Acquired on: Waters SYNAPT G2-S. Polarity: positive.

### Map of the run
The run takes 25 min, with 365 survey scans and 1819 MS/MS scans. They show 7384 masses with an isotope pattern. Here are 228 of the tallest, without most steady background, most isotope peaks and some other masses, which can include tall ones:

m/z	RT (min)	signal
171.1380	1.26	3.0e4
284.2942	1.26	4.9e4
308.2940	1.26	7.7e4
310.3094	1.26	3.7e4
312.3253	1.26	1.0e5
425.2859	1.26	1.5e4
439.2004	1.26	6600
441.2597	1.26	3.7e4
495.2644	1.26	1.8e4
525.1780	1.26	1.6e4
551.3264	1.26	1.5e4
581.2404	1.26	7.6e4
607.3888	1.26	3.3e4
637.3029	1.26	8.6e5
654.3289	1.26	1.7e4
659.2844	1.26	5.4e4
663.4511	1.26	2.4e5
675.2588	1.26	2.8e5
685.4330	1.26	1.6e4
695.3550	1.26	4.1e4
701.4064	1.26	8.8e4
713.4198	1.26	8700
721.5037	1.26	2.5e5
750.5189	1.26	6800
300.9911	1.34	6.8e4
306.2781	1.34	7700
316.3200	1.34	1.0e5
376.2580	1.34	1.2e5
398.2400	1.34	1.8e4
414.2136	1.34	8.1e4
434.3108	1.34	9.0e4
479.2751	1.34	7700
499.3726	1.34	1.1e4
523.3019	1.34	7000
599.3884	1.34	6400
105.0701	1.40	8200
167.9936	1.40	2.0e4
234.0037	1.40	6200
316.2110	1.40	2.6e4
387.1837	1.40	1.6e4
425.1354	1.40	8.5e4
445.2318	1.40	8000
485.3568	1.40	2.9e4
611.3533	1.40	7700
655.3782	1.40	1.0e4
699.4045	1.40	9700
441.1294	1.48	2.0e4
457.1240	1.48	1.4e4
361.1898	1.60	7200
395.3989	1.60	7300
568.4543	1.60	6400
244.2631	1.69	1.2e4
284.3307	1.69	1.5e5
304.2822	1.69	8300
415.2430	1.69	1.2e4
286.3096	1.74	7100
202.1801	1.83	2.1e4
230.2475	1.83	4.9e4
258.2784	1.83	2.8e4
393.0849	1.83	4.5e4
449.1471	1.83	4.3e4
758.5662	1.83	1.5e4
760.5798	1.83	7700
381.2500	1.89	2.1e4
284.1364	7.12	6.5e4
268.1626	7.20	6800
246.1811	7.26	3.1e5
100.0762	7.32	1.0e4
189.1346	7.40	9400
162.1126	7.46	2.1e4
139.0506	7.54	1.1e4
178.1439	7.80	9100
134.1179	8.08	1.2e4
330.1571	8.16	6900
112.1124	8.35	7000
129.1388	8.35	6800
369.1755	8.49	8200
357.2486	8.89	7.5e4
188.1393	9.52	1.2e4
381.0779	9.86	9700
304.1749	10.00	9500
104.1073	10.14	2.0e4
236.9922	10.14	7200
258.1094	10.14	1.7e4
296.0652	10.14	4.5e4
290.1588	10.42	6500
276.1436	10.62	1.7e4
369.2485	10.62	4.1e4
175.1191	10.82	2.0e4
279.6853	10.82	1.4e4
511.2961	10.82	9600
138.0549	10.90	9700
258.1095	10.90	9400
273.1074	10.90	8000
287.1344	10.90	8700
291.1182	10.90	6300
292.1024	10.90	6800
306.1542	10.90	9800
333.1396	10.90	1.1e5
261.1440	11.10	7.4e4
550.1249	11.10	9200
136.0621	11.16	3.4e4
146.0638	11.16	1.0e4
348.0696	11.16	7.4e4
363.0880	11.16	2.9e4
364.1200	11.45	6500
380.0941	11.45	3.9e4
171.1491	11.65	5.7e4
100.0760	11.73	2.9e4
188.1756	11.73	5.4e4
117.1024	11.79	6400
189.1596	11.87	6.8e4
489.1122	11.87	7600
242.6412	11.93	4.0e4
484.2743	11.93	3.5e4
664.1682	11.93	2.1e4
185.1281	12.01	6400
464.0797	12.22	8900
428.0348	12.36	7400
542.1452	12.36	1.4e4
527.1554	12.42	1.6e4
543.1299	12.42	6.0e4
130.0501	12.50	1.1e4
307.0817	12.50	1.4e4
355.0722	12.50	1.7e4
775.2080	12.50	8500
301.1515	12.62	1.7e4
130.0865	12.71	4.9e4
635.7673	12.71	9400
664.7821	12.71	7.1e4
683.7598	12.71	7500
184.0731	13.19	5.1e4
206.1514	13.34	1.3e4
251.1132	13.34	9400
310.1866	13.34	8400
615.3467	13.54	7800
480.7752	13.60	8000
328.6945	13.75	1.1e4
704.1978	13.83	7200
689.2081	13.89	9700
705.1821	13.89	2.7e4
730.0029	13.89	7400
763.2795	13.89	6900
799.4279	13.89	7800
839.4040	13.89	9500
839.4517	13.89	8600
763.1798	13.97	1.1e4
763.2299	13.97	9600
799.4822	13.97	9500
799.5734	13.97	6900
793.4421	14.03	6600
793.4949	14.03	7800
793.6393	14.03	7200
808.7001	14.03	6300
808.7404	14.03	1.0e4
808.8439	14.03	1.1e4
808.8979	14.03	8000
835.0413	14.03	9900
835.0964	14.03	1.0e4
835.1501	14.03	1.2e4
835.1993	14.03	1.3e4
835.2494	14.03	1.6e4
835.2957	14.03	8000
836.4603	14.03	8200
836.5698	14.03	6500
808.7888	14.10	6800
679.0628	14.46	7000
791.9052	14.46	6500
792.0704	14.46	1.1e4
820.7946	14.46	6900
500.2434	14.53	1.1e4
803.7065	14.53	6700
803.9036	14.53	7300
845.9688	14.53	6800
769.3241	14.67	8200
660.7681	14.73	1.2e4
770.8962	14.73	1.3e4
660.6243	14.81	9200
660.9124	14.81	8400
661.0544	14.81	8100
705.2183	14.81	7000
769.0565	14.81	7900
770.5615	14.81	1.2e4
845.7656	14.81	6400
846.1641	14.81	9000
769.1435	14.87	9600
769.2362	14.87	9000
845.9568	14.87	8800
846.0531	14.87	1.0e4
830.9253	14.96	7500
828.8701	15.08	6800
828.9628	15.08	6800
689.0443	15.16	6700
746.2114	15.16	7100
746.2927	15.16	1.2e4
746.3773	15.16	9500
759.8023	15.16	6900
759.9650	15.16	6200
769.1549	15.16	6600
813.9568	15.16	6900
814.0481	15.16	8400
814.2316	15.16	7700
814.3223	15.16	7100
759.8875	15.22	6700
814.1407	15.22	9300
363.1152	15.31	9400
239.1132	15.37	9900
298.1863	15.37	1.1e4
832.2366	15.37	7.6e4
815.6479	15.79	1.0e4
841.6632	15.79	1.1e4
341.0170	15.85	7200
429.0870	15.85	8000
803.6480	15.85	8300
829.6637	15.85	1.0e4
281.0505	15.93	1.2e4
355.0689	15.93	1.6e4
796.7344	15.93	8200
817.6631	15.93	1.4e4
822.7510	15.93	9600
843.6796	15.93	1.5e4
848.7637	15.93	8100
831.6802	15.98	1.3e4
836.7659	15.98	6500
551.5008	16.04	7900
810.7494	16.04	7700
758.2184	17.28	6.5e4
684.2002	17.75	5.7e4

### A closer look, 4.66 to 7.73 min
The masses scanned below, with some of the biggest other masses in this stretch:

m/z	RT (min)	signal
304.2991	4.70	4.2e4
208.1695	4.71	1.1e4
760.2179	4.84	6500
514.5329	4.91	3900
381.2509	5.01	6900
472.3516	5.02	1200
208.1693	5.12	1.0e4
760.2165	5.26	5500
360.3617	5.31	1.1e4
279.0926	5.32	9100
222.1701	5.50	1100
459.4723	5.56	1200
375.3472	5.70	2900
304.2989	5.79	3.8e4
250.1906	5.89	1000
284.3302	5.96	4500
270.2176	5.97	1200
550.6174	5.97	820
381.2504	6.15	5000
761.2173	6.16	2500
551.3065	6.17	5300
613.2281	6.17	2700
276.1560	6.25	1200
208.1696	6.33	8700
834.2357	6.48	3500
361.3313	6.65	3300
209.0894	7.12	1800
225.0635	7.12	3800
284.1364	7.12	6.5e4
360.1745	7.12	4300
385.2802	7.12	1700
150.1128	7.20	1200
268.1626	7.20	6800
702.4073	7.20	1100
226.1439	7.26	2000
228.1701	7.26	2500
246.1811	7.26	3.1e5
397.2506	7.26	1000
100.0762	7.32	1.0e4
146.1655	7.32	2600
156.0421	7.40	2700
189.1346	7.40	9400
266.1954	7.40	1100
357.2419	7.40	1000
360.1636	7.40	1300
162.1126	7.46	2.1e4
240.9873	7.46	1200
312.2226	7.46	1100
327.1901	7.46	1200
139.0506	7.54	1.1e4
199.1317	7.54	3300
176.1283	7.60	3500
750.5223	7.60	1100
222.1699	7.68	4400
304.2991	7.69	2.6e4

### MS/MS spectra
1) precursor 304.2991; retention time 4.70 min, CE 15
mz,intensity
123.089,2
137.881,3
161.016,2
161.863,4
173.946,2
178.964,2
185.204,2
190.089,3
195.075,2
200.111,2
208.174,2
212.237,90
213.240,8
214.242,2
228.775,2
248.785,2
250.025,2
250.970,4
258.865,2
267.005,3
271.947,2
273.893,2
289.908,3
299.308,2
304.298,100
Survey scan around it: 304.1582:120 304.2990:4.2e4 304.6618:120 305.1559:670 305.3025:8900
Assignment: Ranked ion formulas (unconfirmed): C21H38N+, score 0.18. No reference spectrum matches.

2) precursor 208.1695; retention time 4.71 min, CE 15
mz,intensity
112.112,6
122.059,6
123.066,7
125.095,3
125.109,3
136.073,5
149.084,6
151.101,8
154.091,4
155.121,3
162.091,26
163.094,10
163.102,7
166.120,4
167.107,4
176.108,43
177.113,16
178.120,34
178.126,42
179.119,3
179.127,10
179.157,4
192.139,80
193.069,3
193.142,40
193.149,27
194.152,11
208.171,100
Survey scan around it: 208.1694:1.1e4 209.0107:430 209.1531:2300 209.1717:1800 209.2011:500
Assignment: Best ion formula, uncertain: C13H22NO+. A better scan would help confirm this. Much of the strong signal is not assigned to this ion.

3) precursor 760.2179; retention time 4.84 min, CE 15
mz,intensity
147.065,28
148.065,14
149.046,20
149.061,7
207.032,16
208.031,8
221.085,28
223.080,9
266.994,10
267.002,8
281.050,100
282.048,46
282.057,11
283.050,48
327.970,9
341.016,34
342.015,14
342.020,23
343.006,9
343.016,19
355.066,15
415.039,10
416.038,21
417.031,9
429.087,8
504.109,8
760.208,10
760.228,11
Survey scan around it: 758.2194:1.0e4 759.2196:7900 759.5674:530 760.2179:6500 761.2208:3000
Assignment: Reads as siloxane background ion. Estimated probability 0.95.

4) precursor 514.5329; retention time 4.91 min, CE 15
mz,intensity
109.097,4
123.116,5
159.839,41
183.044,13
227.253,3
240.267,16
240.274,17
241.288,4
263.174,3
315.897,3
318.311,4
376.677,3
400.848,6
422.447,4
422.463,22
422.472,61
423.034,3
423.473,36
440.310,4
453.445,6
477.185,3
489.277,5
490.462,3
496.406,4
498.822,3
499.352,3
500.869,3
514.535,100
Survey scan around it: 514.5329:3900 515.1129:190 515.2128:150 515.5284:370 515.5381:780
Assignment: Best ion formula, uncertain: C36H68N+.

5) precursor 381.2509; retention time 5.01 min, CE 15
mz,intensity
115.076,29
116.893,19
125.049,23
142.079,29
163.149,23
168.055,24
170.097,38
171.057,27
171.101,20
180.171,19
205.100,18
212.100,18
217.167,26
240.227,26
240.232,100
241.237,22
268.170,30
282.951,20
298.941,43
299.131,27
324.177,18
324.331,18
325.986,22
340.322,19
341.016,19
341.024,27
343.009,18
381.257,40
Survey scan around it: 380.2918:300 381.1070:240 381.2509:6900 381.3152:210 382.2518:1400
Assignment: Losses from the precursor: C2H8NO4P to 240.232. No confident formula. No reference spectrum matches.

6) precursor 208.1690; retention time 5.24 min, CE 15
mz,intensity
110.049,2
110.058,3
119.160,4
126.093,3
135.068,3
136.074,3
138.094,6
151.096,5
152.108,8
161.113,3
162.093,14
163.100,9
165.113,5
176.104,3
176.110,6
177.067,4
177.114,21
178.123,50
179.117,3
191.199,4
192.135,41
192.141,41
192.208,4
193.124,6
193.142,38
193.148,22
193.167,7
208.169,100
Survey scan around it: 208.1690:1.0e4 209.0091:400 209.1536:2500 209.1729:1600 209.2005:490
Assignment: Losses from the precursor: C4H8 to 152.108. Low-mass fragments fit 165.113 C7H17O4+. No confident formula. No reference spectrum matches.

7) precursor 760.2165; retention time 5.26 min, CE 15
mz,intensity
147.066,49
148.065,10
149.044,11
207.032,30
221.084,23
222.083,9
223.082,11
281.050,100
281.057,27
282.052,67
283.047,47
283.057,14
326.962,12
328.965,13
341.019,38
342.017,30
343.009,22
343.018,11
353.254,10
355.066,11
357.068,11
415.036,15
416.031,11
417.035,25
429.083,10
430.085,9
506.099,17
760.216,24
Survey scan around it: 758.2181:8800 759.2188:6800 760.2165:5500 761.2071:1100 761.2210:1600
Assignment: Reads as siloxane background ion. Estimated probability 0.95.

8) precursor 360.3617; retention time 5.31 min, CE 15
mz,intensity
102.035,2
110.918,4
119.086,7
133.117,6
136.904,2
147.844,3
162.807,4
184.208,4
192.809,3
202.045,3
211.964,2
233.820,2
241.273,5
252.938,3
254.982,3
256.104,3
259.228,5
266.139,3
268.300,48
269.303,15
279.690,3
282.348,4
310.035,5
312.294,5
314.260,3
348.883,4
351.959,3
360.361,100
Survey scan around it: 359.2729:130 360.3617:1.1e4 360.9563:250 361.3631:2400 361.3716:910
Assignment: Tentatively Cetalkonium, CCCCCCCCCCCCCCCC[N+](C)(C)Cc1ccccc1 or a related isomer (C25H46N, [M]+). Estimated probability 0.56.
Peak formulas, by exact mass: 119.086 = C9H11+ | 268.300 = C18H38N+ (loss of C7H8) | 360.361 = C25H46N+ (precursor)

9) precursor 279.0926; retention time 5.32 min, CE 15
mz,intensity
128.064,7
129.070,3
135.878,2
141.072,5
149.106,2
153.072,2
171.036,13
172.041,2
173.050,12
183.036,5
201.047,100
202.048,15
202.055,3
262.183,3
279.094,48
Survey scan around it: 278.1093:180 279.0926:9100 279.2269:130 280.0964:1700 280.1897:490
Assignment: [M+H]+ of C18H15OP; best candidate, uncertain: Triphenylphosphine oxide, O=P(c1ccccc1)(c1ccccc1)c1ccccc1. A better scan would help confirm this. Estimated probability 0.54.
Structure candidates for C18H15OP [M+H]+, most likely first: Triphenylphosphine oxide, O=P(c1ccccc1)(c1ccccc1)c1ccccc1 0.54 | not listed 0.46
Peak formulas, by exact mass: 201.047 = C12H10OP+ (loss of C6H6) | 279.094 = C18H16OP+ (precursor)

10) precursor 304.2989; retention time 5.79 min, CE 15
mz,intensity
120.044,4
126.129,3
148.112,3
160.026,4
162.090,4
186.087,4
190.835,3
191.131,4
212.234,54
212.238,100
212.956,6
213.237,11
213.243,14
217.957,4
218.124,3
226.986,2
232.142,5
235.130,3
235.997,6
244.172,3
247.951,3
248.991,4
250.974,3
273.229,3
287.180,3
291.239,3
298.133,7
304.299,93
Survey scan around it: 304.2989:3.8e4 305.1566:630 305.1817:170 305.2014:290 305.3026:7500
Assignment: Best ion formula, uncertain: C21H38N+.

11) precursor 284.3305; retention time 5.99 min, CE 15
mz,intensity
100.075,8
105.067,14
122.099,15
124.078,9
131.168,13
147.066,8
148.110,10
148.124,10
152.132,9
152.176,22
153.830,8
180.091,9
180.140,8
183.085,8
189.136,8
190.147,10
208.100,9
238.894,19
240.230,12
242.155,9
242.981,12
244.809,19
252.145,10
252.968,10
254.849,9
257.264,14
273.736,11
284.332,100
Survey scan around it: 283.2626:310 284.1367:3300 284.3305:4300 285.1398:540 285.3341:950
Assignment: Best ion formula, uncertain: C19H42N+. Much of the strong signal is not assigned to this ion. The spectrum may be mixed.

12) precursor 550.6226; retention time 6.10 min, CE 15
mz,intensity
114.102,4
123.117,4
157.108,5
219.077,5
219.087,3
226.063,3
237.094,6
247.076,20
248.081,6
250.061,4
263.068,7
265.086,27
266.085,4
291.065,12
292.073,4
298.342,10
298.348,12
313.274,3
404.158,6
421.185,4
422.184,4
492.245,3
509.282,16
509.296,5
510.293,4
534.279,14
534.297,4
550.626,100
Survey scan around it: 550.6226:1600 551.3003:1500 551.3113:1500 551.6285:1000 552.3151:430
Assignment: Low-mass fragments fit 157.108 C6H13N4O+, 123.117 C9H15+, 114.102 C5H12N3+. No confident formula. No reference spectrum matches. The spectrum may be mixed.

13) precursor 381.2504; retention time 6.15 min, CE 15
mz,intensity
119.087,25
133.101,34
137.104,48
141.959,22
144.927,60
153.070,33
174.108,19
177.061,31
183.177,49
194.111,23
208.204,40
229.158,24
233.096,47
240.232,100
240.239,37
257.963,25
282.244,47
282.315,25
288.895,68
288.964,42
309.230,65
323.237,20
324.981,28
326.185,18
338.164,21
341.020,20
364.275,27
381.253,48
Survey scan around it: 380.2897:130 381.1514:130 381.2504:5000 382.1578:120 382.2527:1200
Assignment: Losses from the precursor: C2H8NO4P to 240.232. Low-mass fragments fit 133.101 C10H13+. No confident formula. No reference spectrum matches.

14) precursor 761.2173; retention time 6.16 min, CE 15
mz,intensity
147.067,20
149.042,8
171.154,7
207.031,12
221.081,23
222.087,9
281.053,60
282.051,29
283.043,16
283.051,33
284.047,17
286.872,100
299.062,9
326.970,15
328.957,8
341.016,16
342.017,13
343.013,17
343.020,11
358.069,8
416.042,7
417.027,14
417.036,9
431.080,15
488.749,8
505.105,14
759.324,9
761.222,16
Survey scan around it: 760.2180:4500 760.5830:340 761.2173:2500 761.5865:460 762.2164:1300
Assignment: Reads as siloxane background ion. A better scan would help confirm this. Estimated probability 0.93. The spectrum may be mixed.

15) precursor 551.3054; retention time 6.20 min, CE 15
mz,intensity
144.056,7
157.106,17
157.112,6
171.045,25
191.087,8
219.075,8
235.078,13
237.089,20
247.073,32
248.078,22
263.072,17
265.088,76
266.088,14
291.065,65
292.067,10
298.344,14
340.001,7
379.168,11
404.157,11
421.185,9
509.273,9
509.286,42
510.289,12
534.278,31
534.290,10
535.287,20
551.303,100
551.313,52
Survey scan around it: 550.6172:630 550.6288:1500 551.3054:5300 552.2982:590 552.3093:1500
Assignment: Best ion formula, uncertain: C28H39N8O4+. A better scan would help confirm this. Estimated probability 0.70.
Structure candidates for C28H38N8O4 [M+H]+, most likely first: Hordatine A, NC(N)=NCCCCNC(=O)C=Cc1ccc2c(c1)C(C(=O)NCCCCN=C(N)N)C(c1ccc(O)cc1)O2 0.27 | not listed 0.73
Peak formulas, by exact mass: 144.056 = C8H6N3+ | 171.045 = C11H7O2+ | 219.075 = C9H9N5O2+• | 237.089 = C12H9N6+ | 247.073 = C13H7N6+ | 248.078 = C10H10N5O3+ | 265.088 = C20H11N+• | 266.088 = C10H12N5O4+ | 291.065 = C18H11O4+ | 379.168 = C25H21N3O+• | 421.185 = C21H23N7O3+• | 509.273 = C26H35N7O4+• | 509.286 = C27H37N6O4+ (loss of CH2N2) | 551.303 = C28H39N8O4+ (precursor) | 551.313 = C28H39N8O4+ (precursor)

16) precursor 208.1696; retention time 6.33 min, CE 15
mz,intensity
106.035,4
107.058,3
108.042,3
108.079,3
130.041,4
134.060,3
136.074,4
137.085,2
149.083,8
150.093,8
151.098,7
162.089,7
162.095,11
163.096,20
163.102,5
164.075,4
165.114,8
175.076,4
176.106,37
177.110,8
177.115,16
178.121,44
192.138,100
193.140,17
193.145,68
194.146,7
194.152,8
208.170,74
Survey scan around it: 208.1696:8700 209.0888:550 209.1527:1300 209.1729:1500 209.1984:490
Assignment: Best ion formula, uncertain: C13H22NO+. A better scan would help confirm this.

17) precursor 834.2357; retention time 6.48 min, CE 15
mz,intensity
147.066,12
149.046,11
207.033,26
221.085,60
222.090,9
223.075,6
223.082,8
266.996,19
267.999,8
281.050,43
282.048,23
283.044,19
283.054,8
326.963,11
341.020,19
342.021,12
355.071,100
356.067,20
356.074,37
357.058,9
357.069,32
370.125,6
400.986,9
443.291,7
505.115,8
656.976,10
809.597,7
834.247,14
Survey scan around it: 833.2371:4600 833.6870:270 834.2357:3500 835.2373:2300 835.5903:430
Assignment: Low-mass fragments fit 149.046 C6H5N4O+, 147.066 C7H7N4+. No confident formula. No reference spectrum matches.

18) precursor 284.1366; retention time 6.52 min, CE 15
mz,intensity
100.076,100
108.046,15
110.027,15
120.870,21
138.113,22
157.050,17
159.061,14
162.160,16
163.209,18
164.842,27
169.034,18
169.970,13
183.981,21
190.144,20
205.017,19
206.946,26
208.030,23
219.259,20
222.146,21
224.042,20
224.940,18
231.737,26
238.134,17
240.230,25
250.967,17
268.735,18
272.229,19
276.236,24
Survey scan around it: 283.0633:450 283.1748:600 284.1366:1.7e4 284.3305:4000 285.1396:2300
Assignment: Low-mass fragments fit 162.160 C7H20N3O+, 100.076 C5H10NO+. No confident formula. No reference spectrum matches.

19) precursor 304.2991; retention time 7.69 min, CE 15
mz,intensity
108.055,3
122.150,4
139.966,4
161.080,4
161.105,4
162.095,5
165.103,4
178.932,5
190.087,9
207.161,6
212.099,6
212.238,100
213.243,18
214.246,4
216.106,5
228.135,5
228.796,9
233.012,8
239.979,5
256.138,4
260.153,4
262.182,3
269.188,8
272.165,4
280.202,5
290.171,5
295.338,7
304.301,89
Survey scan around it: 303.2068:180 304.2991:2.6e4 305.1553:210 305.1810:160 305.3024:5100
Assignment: Composition C21H38N+; not identified further. Estimated probability 0.94.
Peak formulas, by exact mass: 212.238 = C14H30N+ (loss of C7H8) | 304.301 = C21H38N+ (precursor)

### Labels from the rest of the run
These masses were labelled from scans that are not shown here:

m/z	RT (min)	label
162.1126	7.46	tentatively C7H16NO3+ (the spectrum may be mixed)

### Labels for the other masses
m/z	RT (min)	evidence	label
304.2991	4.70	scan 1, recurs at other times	not assigned (perhaps background, or a peak's tail)
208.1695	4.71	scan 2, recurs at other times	tentatively C13H22NO+ (the spectrum may be mixed) (perhaps background, or a peak's tail)
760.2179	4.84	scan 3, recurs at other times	probably a siloxane background ion (perhaps background, or a peak's tail)
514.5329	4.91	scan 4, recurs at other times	tentatively C36H68N+ (perhaps background, or a peak's tail)
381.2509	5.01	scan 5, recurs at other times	not assigned (perhaps background, or a peak's tail)
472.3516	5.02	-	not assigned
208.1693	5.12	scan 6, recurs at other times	not assigned (perhaps background, or a peak's tail)
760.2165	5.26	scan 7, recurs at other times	probably a siloxane background ion (perhaps background, or a peak's tail)
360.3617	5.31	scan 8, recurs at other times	tentatively Cetalkonium or an isomer, C25H46N [M]+, usually a lab contaminant (perhaps background, or a peak's tail)
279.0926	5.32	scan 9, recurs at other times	tentatively Triphenylphosphine oxide, C18H15OP [M+H]+, usually a lab contaminant (perhaps background, or a peak's tail)
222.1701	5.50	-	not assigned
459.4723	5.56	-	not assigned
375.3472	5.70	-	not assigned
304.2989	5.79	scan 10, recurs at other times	tentatively C21H38N+ (perhaps background, or a peak's tail)
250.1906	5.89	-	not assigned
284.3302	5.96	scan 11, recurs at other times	tentatively C19H42N+ (the spectrum may be mixed) (perhaps background, or a peak's tail)
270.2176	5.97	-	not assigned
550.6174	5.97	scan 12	not assigned
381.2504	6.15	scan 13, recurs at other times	not assigned (perhaps background, or a peak's tail)
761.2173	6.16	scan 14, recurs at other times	probably a siloxane background ion (perhaps background, or a peak's tail)
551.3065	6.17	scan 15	tentatively C28H39N8O4+
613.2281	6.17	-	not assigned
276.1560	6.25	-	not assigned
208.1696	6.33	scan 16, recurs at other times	tentatively C13H22NO+ (perhaps background, or a peak's tail)
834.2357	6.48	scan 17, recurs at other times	not assigned (perhaps background, or a peak's tail)
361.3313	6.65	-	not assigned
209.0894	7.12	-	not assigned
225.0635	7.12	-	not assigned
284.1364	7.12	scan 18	not assigned
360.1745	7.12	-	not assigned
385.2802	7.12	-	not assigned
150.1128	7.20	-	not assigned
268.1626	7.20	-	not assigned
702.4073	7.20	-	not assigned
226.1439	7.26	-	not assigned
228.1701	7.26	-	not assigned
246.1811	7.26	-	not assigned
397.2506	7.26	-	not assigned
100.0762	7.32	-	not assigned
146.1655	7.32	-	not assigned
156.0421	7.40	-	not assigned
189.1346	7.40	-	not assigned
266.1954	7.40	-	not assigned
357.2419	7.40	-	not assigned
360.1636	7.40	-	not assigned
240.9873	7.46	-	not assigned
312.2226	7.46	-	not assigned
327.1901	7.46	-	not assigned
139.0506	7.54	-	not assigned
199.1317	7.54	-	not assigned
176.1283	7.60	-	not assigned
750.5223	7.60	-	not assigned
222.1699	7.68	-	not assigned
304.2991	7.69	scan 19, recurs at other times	C21H38N+ (perhaps background, or a peak's tail)